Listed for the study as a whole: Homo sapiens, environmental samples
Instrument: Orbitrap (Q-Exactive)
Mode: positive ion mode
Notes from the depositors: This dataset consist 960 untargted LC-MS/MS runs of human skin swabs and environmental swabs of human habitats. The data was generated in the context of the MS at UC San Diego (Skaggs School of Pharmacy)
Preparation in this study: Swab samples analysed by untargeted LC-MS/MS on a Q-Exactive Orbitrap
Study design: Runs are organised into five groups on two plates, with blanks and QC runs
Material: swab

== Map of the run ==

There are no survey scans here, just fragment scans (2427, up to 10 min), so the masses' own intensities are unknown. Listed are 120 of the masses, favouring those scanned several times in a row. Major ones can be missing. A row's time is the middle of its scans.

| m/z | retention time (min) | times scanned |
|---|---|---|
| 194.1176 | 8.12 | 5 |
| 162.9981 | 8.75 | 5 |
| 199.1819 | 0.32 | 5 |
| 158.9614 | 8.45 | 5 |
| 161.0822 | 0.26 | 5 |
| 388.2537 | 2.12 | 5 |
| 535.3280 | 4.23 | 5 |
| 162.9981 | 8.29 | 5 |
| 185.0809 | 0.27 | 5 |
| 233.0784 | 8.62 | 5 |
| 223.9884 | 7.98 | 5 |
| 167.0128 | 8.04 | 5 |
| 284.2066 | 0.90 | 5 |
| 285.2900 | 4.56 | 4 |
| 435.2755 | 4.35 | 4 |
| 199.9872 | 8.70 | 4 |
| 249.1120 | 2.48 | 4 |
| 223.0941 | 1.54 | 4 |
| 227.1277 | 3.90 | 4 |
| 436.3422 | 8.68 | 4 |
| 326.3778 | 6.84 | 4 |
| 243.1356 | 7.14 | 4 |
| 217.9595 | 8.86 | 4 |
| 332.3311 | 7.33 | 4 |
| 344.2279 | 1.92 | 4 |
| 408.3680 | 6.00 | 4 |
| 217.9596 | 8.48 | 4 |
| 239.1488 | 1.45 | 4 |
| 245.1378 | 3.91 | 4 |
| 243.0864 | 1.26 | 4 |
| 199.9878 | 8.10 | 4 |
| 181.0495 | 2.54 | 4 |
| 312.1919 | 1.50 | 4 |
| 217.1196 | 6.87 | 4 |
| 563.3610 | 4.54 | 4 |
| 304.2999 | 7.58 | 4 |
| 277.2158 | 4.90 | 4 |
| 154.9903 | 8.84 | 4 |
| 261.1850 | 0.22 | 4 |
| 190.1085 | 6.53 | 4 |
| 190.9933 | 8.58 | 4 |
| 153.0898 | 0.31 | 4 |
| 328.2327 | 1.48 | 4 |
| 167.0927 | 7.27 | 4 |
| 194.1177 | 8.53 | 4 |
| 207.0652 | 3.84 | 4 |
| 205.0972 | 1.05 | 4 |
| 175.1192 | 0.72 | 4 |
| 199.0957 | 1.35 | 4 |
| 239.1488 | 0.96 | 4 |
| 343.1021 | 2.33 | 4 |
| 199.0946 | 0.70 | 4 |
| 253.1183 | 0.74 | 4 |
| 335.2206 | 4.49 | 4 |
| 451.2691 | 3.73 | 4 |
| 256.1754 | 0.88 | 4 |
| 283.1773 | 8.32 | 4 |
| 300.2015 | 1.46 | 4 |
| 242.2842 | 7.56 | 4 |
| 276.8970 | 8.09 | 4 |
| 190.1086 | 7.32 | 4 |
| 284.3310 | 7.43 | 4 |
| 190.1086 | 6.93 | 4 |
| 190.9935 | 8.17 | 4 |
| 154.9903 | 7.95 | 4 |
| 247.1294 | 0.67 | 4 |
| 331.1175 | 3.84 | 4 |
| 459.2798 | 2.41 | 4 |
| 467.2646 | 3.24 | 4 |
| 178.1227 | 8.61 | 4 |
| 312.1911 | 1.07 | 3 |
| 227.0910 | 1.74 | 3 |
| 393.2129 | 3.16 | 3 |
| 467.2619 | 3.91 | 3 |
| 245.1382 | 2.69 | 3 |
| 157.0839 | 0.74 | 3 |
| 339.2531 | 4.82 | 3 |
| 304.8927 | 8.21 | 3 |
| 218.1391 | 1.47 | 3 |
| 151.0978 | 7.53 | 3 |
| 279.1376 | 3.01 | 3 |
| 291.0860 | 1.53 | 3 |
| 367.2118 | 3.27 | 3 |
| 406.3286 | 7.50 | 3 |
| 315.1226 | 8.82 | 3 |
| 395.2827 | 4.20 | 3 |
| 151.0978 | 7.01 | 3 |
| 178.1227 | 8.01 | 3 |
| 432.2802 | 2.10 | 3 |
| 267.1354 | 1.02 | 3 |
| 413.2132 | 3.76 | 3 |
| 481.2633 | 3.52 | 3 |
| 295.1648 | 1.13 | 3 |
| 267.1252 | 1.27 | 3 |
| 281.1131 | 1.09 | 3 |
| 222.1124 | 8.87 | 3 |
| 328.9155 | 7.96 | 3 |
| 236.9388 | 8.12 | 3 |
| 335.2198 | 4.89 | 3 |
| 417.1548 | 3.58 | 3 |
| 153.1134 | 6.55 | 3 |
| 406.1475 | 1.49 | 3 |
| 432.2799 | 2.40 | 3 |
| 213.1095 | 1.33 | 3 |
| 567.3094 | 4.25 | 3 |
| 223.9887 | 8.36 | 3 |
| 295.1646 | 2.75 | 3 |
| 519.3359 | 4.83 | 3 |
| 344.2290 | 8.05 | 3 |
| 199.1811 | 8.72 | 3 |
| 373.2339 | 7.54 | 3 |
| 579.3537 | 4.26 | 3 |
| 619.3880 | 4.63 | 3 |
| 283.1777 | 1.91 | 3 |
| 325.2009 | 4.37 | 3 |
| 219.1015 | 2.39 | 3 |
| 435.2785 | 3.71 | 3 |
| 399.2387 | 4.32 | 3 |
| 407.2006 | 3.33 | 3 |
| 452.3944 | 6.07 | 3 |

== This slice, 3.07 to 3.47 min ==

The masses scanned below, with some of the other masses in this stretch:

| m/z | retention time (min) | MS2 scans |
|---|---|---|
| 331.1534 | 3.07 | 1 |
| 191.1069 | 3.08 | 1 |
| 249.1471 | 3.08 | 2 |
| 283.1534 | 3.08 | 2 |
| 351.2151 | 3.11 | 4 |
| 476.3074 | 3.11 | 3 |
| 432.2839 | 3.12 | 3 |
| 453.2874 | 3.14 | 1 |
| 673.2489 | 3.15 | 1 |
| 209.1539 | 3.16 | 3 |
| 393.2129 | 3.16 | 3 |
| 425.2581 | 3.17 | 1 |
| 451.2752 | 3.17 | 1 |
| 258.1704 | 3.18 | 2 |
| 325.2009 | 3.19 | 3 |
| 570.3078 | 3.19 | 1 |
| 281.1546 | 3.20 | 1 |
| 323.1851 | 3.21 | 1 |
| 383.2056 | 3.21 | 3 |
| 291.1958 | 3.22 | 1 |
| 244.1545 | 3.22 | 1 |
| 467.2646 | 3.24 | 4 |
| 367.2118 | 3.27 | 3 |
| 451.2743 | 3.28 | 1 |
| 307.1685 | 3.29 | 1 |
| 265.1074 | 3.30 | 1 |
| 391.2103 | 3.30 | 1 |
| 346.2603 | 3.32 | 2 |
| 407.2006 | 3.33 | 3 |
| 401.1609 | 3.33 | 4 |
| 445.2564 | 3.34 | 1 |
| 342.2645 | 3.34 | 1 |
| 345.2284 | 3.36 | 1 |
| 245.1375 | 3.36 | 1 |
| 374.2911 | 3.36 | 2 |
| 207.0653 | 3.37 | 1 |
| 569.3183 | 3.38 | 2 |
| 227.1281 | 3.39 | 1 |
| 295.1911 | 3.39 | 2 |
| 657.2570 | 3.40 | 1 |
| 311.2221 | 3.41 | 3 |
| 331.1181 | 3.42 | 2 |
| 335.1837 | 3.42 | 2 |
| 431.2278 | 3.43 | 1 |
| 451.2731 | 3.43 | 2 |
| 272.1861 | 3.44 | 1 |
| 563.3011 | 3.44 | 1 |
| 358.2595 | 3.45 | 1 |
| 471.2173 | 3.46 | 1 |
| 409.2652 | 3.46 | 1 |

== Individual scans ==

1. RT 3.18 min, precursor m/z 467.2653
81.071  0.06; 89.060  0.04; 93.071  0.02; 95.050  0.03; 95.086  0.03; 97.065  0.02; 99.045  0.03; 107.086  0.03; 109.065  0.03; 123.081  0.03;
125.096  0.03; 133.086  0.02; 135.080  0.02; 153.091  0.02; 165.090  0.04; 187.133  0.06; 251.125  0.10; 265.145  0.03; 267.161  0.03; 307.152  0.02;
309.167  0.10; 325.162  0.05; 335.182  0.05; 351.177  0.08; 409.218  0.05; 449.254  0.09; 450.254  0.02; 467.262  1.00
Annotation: Precursor loses H2O to 449.254. By mass alone: 107.086 C8H11+, 99.045 C5H7O2+, 97.065 C6H9O+, 95.086 C7H11+, 95.050 C6H7O+, 89.060 C4H9O2+. Commonly read as 89.060 (polyethylene glycol unit), though other structures fit.

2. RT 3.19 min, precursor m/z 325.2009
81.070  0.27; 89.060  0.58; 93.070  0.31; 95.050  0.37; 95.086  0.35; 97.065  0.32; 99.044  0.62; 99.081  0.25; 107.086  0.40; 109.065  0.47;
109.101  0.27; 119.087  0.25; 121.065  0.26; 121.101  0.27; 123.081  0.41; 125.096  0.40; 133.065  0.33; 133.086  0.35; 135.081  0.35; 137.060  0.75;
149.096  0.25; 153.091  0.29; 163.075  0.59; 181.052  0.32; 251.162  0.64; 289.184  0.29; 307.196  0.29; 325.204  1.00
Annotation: By mass alone: 121.101 C9H13+, 109.101 C8H13+, 109.065 C7H9O+, 107.086 C8H11+, 99.081 C6H11O+, 99.044 C5H7O2+, 97.065 C6H9O+, 95.086 C7H11+, 95.050 C6H7O+, 93.070 C7H9+, 89.060 C4H9O2+, 81.070 C6H9+. Commonly read as 89.060 (polyethylene glycol unit), though other structures fit.

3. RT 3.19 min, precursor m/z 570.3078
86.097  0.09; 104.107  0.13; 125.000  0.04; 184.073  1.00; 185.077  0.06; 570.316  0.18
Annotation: By mass alone: 104.107 C5H14NO+, 86.097 C5H12N+.

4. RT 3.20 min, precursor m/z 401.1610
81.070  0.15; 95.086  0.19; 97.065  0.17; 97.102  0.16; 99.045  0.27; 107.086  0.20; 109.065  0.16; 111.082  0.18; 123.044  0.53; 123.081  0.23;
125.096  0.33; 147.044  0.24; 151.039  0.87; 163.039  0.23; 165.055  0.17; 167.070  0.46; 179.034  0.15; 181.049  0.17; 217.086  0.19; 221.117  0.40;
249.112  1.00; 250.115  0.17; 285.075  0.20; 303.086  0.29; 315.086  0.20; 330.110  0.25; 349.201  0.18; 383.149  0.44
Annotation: Ion formula probably C22H25O7+. This scan alone may not settle the call. Confidence 0.63.
Annotated peaks:
- 383.149 C22H23O6+ (H2O lost)
- 330.110 C18H18O6+•
- 315.086 C17H15O6+ (C5H10O lost)
- 303.086 C16H15O6+ (C6H10O lost)
- 285.075 C16H13O5+
- 249.112 C14H17O4+
- 221.117 C13H17O3+
- 217.086 C13H13O3+
- 181.049 C9H9O4+
- 179.034 C9H7O4+
- 167.070 C9H11O3+
- 165.055 C9H9O3+
- 163.039 C9H7O3+
- 151.039 C8H7O3+
- 147.044 C9H7O2+
- 125.096 C8H13O+
- 123.081 C8H11O+
- 123.044 C7H7O2+
- 109.065 C7H9O+
- 107.086 C8H11+
- 99.045 C5H7O2+
- 97.102 C7H13+
- 97.065 C6H9O+
- 95.086 C7H11+
- 81.070 C6H9+

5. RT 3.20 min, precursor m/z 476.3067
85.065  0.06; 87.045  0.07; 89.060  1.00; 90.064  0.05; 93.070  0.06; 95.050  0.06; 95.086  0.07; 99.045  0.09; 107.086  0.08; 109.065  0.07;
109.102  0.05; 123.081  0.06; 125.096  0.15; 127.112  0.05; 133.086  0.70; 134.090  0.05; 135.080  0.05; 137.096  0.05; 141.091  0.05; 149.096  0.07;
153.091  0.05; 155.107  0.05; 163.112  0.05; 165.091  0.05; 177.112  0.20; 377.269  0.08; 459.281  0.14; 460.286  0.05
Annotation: Likely decaethylene glycol, OCCOCCOCCOCCOCCOCCOCCOCCOCCOCCO (C20H42O11, [M+NH4]+). Confidence 0.85. Likely class: Organooxygen compounds.
Possible structures for C20H42O11 [M+NH4]+ (probability):
- 0.85 decaethylene glycol, OCCOCCOCCOCCOCCOCCOCCOCCOCCOCCO
- 0.15 something else
Annotated peaks:
- 459.281 C20H43O11+ (NH3 lost)
- 177.112 C8H17O4+ from *CCOCCOCCOCCO
- 165.091 C10H13O2+
- 163.112 C11H15O+
- 155.107 C9H15O2+
- 153.091 C9H13O2+
- 149.096 C10H13O+
- 141.091 C8H13O2+
- 137.096 C9H13O+
- 135.080 C9H11O+
- 133.086 C6H13O3+ from *CCOCCOCCO
- 127.112 C8H15O+
- 125.096 C8H13O+
- 123.081 C8H11O+
- 109.102 C8H13+
- 109.065 C7H9O+
- 107.086 C8H11+
- 99.045 C5H7O2+
- 95.086 C7H11+
- 95.050 C6H7O+
- 93.070 C7H9+
- 89.060 C4H9O2+ from *CCOCCO
- 87.045 C4H7O2+
- 85.065 C5H9O+

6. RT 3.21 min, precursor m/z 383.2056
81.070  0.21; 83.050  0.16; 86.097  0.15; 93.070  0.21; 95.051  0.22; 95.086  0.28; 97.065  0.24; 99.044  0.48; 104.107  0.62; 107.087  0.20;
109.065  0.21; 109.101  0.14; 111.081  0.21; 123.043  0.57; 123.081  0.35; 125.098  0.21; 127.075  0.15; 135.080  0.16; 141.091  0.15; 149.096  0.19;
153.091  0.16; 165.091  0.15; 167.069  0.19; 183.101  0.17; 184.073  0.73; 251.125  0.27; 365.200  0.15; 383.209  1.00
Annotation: By mass alone: 111.081 C7H11O+, 109.101 C8H13+, 109.065 C7H9O+, 104.107 C5H14NO+, 99.044 C5H7O2+, 97.065 C6H9O+, 95.086 C7H11+, 93.070 C7H9+, 86.097 C5H12N+, 83.050 C5H7O+, 81.070 C6H9+. Commonly read as 104.107 (choline), though other structures fit.

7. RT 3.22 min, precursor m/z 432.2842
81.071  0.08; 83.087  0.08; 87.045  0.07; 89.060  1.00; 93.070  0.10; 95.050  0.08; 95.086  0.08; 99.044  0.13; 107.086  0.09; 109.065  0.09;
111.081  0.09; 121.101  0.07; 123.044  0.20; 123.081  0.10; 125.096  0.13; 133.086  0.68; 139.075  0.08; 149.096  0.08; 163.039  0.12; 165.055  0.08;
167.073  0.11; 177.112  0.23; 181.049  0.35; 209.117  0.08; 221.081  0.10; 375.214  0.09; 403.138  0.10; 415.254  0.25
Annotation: By mass alone: 121.101 C9H13+, 111.081 C7H11O+, 109.065 C7H9O+, 107.086 C8H11+, 99.044 C5H7O2+, 95.086 C7H11+, 95.050 C6H7O+, 93.070 C7H9+, 89.060 C4H9O2+. Commonly read as 89.060 (polyethylene glycol unit), though other structures fit.

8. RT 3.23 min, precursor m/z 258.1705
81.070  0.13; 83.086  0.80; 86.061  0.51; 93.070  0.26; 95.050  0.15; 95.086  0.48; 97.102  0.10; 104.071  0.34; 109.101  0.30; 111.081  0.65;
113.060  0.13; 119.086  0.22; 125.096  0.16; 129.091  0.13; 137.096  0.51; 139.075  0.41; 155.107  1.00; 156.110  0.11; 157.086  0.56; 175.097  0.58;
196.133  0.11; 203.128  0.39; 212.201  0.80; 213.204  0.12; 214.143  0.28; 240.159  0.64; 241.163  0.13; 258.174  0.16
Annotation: Ion formula probably C13H24NO4+. Confidence 0.77.
Annotated peaks:
- 240.159 C13H22NO3+ (H2O lost)
- 214.143 C11H20NO3+ (C2H4O lost)
- 203.128 C10H19O4+ (C3H5N lost)
- 196.133 C11H18NO2+ (C2H6O2 lost)
- 175.097 C8H15O4+ (C5H9N lost)
- 157.086 C8H13O3+
- 155.107 C9H15O2+
- 139.075 C8H11O2+
- 137.096 C9H13O+
- 129.091 C7H13O2+
- 125.096 C8H13O+
- 119.086 C9H11+
- 113.060 C6H9O2+
- 111.081 C7H11O+
- 109.101 C8H13+
- 104.071 C4H10NO2+
- 97.102 C7H13+
- 95.086 C7H11+
- 95.050 C6H7O+
- 93.070 C7H9+
- 86.061 C4H8NO+
- 83.086 C6H11+
- 81.070 C6H9+

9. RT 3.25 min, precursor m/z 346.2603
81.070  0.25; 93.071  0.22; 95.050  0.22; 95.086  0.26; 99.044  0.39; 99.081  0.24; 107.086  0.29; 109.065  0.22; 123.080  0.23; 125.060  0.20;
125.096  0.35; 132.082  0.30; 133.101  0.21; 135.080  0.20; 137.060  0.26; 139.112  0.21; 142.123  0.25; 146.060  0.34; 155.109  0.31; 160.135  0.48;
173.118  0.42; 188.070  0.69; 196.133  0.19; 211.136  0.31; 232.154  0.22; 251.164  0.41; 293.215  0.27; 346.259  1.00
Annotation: Ion formula probably C18H36NO5+. This scan alone may not settle the call. Confidence 0.64.
Annotated peaks:
- 346.259 C18H36NO5+ precursor
- 251.164 C15H23O3+
- 232.154 C11H22NO4+
- 173.118 C9H17O3+
- 139.112 C9H15O+
- 137.060 C8H9O2+
- 135.080 C9H11O+
- 133.101 C10H13+
- 125.096 C8H13O+
- 125.060 C7H9O2+
- 123.080 C8H11O+
- 109.065 C7H9O+
- 107.086 C8H11+
- 99.081 C6H11O+
- 99.044 C5H7O2+
- 95.086 C7H11+
- 95.050 C6H7O+
- 81.070 C6H9+

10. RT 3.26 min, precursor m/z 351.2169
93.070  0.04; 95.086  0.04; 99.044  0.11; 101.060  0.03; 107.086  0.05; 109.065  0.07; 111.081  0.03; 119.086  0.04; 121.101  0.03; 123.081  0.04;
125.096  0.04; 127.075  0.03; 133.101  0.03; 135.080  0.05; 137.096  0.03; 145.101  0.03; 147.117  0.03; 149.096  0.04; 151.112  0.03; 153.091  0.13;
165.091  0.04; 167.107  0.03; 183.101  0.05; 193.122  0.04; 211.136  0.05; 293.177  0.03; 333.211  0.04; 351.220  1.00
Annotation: Tentative formulas, best first: C20H31O5+ 0.56. If C20H31O5+: assigned product ions: 193.122 C12H17O2+, 183.101 C10H15O3+, 167.107 C10H15O2+, 165.091 C10H13O2+, 153.091 C9H13O2+, 151.112 C10H15O+, 149.096 C10H13O+, 147.117 C11H15+, 145.101 C11H13+, 137.096 C9H13O+, 135.080 C9H11O+, 133.101 C10H13+, 127.075 C7H11O2+, 125.096 C8H13O+, 123.081 C8H11O+, 121.101 C9H13+, 119.086 C9H11+, 111.081 C7H11O+, 109.065 C7H9O+, 107.086 C8H11+, 101.060 C5H9O2+, 99.044 C5H7O2+, 95.086 C7H11+, 93.070 C7H9+.

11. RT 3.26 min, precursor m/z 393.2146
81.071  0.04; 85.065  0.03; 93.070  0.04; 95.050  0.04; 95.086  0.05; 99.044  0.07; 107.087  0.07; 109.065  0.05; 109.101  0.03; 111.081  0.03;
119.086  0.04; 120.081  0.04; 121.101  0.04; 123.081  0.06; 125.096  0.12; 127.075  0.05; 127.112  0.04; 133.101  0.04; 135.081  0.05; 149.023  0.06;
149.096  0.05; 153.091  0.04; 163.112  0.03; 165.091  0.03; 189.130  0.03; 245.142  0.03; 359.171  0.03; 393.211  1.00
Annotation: By mass alone: 133.101 C10H13+, 121.101 C9H13+, 120.081 C8H10N+, 119.086 C9H11+, 109.101 C8H13+, 109.065 C7H9O+, 99.044 C5H7O2+, 95.086 C7H11+, 95.050 C6H7O+, 93.070 C7H9+, 85.065 C5H9O+, 81.071 C6H9+. Commonly read as 120.081 (phenylalanine immonium), though other structures fit.

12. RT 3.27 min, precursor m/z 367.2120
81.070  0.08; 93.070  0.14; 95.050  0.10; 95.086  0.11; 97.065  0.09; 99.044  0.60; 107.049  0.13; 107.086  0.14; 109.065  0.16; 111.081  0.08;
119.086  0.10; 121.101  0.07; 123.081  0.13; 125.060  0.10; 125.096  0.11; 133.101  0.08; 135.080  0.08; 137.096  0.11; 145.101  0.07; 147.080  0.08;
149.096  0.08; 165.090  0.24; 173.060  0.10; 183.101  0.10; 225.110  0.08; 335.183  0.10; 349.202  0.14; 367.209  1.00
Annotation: Ion formula probably C20H31O6+. This scan alone may not settle the call. Confidence 0.90.
Annotated peaks:
- 367.209 C20H31O6+ precursor
- 349.202 C20H29O5+ (H2O lost)
- 183.101 C10H15O3+
- 173.060 C11H9O2+
- 149.096 C10H13O+
- 147.080 C10H11O+
- 145.101 C11H13+
- 137.096 C9H13O+
- 135.080 C9H11O+
- 133.101 C10H13+
- 125.096 C8H13O+
- 125.060 C7H9O2+
- 123.081 C8H11O+
- 121.101 C9H13+
- 119.086 C9H11+
- 111.081 C7H11O+
- 109.065 C7H9O+
- 107.086 C8H11+
- 107.049 C7H7O+
- 99.044 C5H7O2+
- 97.065 C6H9O+
- 95.086 C7H11+
- 95.050 C6H7O+
- 93.070 C7H9+
- 81.070 C6H9+

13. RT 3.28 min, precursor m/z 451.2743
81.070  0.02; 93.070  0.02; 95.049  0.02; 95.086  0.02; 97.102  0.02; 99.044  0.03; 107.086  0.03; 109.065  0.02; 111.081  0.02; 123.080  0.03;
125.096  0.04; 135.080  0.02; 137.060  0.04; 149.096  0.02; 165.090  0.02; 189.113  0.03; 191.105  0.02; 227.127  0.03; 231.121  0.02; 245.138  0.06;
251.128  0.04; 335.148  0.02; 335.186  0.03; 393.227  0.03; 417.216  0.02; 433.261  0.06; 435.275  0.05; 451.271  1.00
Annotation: By mass alone: 111.081 C7H11O+, 109.065 C7H9O+, 107.086 C8H11+, 99.044 C5H7O2+, 97.102 C7H13+, 95.086 C7H11+, 95.049 C6H7O+, 93.070 C7H9+, 81.070 C6H9+.

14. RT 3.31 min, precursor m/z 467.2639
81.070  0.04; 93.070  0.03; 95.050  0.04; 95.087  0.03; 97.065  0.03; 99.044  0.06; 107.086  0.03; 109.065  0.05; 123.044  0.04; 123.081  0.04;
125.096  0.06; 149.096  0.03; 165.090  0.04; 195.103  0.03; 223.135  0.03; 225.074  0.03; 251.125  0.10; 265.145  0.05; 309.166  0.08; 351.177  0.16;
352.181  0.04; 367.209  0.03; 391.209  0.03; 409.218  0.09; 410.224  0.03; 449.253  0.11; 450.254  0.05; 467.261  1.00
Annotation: Ion formula probably C23H40NaO8+. This scan alone may not settle the call. Confidence 0.72.
Annotated peaks:
- 467.261 C23H40NaO8+ precursor
- 449.253 C23H38NaO7+ (H2O lost)
- 409.218 C20H34NaO7+ (C3H6O lost)
- 391.209 C20H32NaO6+ (C3H8O2 lost)
- 367.209 C18H32NaO6+
- 351.177 C17H28NaO6+
- 309.166 C15H26NaO5+
- 265.145 C15H21O4+
- 251.125 C12H20NaO4+
- 225.074 C9H14NaO5+
- 195.103 C11H15O3+
- 149.096 C10H13O+
- 125.096 C8H13O+
- 123.081 C8H11O+
- 123.044 C7H7O2+
- 109.065 C7H9O+
- 107.086 C8H11+
- 99.044 C5H7O2+
- 97.065 C6H9O+
- 95.050 C6H7O+
- 93.070 C7H9+
- 81.070 C6H9+

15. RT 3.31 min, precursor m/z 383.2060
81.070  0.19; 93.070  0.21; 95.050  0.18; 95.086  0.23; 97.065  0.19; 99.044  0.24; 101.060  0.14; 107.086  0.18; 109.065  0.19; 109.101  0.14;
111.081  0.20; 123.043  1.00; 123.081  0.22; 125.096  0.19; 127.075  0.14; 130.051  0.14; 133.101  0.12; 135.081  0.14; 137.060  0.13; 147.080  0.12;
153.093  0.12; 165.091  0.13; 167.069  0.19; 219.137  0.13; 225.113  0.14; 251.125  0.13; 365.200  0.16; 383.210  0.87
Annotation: Tentative formulas, best first: C20H31O7+ 0.65. If C20H31O7+: fragments: 225.113 C12H17O4+, 219.137 C14H19O2+, 165.091 C10H13O2+, 137.060 C8H9O2+, 135.081 C9H11O+, 133.101 C10H13+, 127.075 C7H11O2+, 125.096 C8H13O+, 123.081 C8H11O+, 123.043 C7H7O2+, 111.081 C7H11O+, 109.101 C8H13+, 109.065 C7H9O+, 107.086 C8H11+, 101.060 C5H9O2+, 99.044 C5H7O2+, 97.065 C6H9O+, 95.086 C7H11+, 95.050 C6H7O+, 93.070 C7H9+, 81.070 C6H9+. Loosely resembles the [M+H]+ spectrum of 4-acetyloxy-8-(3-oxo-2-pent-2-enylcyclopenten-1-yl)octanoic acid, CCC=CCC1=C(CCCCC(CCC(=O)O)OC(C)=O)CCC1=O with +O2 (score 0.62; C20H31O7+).

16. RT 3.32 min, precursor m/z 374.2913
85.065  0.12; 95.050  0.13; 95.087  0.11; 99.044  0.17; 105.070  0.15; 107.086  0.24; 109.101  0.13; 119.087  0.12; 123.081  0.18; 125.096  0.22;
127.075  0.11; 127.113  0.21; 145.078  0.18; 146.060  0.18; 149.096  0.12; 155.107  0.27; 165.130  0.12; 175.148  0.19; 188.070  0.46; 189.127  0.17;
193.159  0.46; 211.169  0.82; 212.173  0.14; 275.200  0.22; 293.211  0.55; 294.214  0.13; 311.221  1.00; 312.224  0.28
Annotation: Ion formula probably C20H40NO5+. This scan alone may not settle the call. Confidence 0.80.
Annotated peaks:
- 311.221 C18H31O4+
- 293.211 C18H29O3+
- 275.200 C18H27O2+
- 211.169 C13H23O2+
- 193.159 C13H21O+
- 189.127 C13H17O+
- 175.148 C13H19+
- 155.107 C9H15O2+
- 149.096 C10H13O+
- 127.075 C7H11O2+
- 125.096 C8H13O+
- 123.081 C8H11O+
- 109.101 C8H13+
- 107.086 C8H11+
- 105.070 C8H9+
- 99.044 C5H7O2+
- 95.050 C6H7O+
- 85.065 C5H9O+

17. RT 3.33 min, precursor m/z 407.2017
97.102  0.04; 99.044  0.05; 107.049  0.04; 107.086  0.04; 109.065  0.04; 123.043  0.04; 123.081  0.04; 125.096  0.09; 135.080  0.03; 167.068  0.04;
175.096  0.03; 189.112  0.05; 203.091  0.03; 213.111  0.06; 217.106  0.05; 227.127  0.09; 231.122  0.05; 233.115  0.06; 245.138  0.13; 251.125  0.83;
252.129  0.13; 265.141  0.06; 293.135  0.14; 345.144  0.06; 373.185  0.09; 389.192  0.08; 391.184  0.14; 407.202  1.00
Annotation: Likely formula C20H32O7 ([M+Na]+, ion C20H32NaO7+). Confidence 0.78.
Annotated peaks:
- 407.202 C20H32NaO7+ precursor
- 389.192 C20H30NaO6+ (H2O lost)
- 293.135 C14H22NaO5+
- 265.141 C13H22NaO4+
- 251.125 C12H20NaO4+
- 245.138 C12H21O5+
- 233.115 C12H18NaO3+
- 227.127 C12H19O4+
- 213.111 C11H17O4+
- 203.091 C9H15O5+
- 189.112 C9H17O4+
- 175.096 C8H15O4+
- 167.068 C7H12NaO3+
- 135.080 C9H11O+
- 125.096 C8H13O+
- 123.081 C8H11O+
- 109.065 C7H9O+
- 107.086 C8H11+
- 107.049 C7H7O+
- 99.044 C5H7O2+
- 97.102 C7H13+

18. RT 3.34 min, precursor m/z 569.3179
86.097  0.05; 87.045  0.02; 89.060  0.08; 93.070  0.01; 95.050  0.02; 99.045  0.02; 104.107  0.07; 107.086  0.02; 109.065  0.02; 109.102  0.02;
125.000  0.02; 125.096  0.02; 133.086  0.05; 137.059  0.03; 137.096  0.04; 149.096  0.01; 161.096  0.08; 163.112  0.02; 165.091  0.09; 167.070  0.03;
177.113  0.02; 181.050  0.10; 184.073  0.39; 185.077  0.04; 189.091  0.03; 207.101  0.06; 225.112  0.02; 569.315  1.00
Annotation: By mass alone: 107.086 C8H11+, 104.107 C5H14NO+, 99.045 C5H7O2+, 95.050 C6H7O+, 89.060 C4H9O2+, 86.097 C5H12N+. Commonly read as 104.107 (choline), 89.060 (polyethylene glycol unit), though other structures fit.

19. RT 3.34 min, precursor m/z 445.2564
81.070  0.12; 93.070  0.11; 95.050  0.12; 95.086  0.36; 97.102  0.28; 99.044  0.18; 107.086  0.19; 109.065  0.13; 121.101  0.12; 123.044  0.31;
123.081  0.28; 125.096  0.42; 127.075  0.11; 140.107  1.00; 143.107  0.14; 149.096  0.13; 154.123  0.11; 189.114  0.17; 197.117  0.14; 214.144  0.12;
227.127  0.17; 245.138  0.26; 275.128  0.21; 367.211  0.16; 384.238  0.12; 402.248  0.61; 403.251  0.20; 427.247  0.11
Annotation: Precursor loses H2O to 427.247, C6H6 to 367.211. By mass alone: 121.101 C9H13+, 109.065 C7H9O+, 107.086 C8H11+, 99.044 C5H7O2+, 97.102 C7H13+, 95.086 C7H11+, 95.050 C6H7O+, 93.070 C7H9+, 81.070 C6H9+. Tentative formulas, best first: C21H37N2O8+ 0.09.

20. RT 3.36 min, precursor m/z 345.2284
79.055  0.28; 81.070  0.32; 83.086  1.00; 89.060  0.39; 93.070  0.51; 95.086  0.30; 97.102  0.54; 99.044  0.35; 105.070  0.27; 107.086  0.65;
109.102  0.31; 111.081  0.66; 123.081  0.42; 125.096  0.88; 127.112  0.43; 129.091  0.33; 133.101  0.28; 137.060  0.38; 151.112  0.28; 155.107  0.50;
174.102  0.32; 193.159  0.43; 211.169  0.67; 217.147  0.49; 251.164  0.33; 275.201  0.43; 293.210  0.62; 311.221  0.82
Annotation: Ion formula probably C18H33O6+. This ion alone may not settle the call. Confidence 0.80.
Annotated peaks:
- 251.164 C15H23O3+
- 211.169 C13H23O2+
- 193.159 C13H21O+
- 155.107 C9H15O2+
- 151.112 C10H15O+
- 137.060 C8H9O2+
- 133.101 C10H13+
- 129.091 C7H13O2+
- 127.112 C8H15O+
- 125.096 C8H13O+
- 123.081 C8H11O+
- 111.081 C7H11O+
- 109.102 C8H13+
- 107.086 C8H11+
- 105.070 C8H9+
- 99.044 C5H7O2+
- 97.102 C7H13+
- 95.086 C7H11+
- 93.070 C7H9+
- 89.060 C4H9O2+
- 83.086 C6H11+
- 81.070 C6H9+
- 79.055 C6H7+

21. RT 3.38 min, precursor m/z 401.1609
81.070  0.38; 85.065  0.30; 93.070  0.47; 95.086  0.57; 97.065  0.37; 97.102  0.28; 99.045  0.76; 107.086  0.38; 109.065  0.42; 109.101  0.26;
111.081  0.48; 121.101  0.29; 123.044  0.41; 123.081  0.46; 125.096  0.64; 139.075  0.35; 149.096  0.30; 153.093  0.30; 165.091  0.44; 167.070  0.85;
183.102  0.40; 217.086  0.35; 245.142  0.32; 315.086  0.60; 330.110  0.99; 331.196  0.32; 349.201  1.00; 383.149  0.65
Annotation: Ion formula probably C22H25O7+. Confidence 0.57.
Annotated peaks:
- 383.149 C22H23O6+ (H2O lost)
- 330.110 C18H18O6+•
- 315.086 C17H15O6+ (C5H10O lost)
- 217.086 C13H13O3+
- 183.102 C10H15O3+
- 167.070 C9H11O3+
- 165.091 C10H13O2+
- 149.096 C10H13O+
- 139.075 C8H11O2+
- 125.096 C8H13O+
- 123.081 C8H11O+
- 123.044 C7H7O2+
- 121.101 C9H13+
- 111.081 C7H11O+
- 109.101 C8H13+
- 109.065 C7H9O+
- 107.086 C8H11+
- 99.045 C5H7O2+
- 97.102 C7H13+
- 97.065 C6H9O+
- 95.086 C7H11+
- 93.070 C7H9+
- 85.065 C5H9O+
- 81.070 C6H9+

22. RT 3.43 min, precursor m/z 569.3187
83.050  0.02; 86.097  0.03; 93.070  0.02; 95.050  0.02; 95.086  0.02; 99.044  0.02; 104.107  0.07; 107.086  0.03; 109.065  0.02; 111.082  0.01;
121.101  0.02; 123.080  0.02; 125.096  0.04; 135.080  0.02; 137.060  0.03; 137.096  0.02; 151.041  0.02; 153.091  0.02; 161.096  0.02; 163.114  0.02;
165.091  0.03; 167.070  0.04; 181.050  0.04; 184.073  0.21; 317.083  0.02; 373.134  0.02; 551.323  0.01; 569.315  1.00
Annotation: By mass alone: 121.101 C9H13+, 109.065 C7H9O+, 107.086 C8H11+, 104.107 C5H14NO+, 99.044 C5H7O2+, 95.086 C7H11+, 95.050 C6H7O+, 93.070 C7H9+, 86.097 C5H12N+, 83.050 C5H7O+. Commonly read as 104.107 (choline), though other structures fit.

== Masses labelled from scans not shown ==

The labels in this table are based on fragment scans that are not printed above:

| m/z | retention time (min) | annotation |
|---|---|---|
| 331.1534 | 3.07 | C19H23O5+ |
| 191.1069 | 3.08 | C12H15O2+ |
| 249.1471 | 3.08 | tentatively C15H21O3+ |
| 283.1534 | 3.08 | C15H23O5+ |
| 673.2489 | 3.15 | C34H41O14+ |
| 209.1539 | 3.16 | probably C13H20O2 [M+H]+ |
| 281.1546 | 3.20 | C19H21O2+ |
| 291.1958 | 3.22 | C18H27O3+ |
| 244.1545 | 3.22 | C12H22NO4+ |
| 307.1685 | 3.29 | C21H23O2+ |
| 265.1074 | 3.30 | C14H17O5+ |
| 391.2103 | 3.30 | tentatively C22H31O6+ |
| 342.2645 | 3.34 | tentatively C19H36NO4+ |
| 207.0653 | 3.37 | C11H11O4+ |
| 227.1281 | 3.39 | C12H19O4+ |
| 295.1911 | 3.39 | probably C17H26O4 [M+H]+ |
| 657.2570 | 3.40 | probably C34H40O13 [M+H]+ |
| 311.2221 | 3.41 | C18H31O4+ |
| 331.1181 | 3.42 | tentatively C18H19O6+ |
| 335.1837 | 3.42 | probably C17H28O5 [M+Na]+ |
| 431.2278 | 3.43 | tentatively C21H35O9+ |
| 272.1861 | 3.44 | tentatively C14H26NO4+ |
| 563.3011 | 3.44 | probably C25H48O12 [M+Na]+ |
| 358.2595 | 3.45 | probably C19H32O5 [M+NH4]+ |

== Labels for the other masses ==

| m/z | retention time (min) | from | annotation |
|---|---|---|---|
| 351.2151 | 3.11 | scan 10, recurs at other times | unassigned (perhaps background, or a peak's tail) |
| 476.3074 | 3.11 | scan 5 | likely decaethylene glycol, C20H42O11 [M+NH4]+, usually a lab contaminant |
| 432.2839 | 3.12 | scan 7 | unassigned |
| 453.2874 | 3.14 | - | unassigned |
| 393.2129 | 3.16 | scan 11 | unassigned |
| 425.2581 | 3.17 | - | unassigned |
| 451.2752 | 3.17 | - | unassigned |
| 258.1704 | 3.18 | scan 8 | tentatively C13H24NO4+ |
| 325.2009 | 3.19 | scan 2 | unassigned |
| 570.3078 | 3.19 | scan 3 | unassigned |
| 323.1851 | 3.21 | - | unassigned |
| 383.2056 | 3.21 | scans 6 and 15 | unassigned |
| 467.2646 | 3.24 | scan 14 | tentatively C23H40NaO8+ |
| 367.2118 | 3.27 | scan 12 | tentatively C20H31O6+ |
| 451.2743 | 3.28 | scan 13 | unassigned |
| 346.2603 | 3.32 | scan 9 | tentatively C18H36NO5+ |
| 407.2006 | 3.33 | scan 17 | probably C20H32O7 [M+Na]+ |
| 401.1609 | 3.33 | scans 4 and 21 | tentatively C22H25O7+ |
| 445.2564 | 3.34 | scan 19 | unassigned |
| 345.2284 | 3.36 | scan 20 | tentatively C18H33O6+ |
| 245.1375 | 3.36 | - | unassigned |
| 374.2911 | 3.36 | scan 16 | tentatively C20H40NO5+ |
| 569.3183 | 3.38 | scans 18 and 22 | unassigned |
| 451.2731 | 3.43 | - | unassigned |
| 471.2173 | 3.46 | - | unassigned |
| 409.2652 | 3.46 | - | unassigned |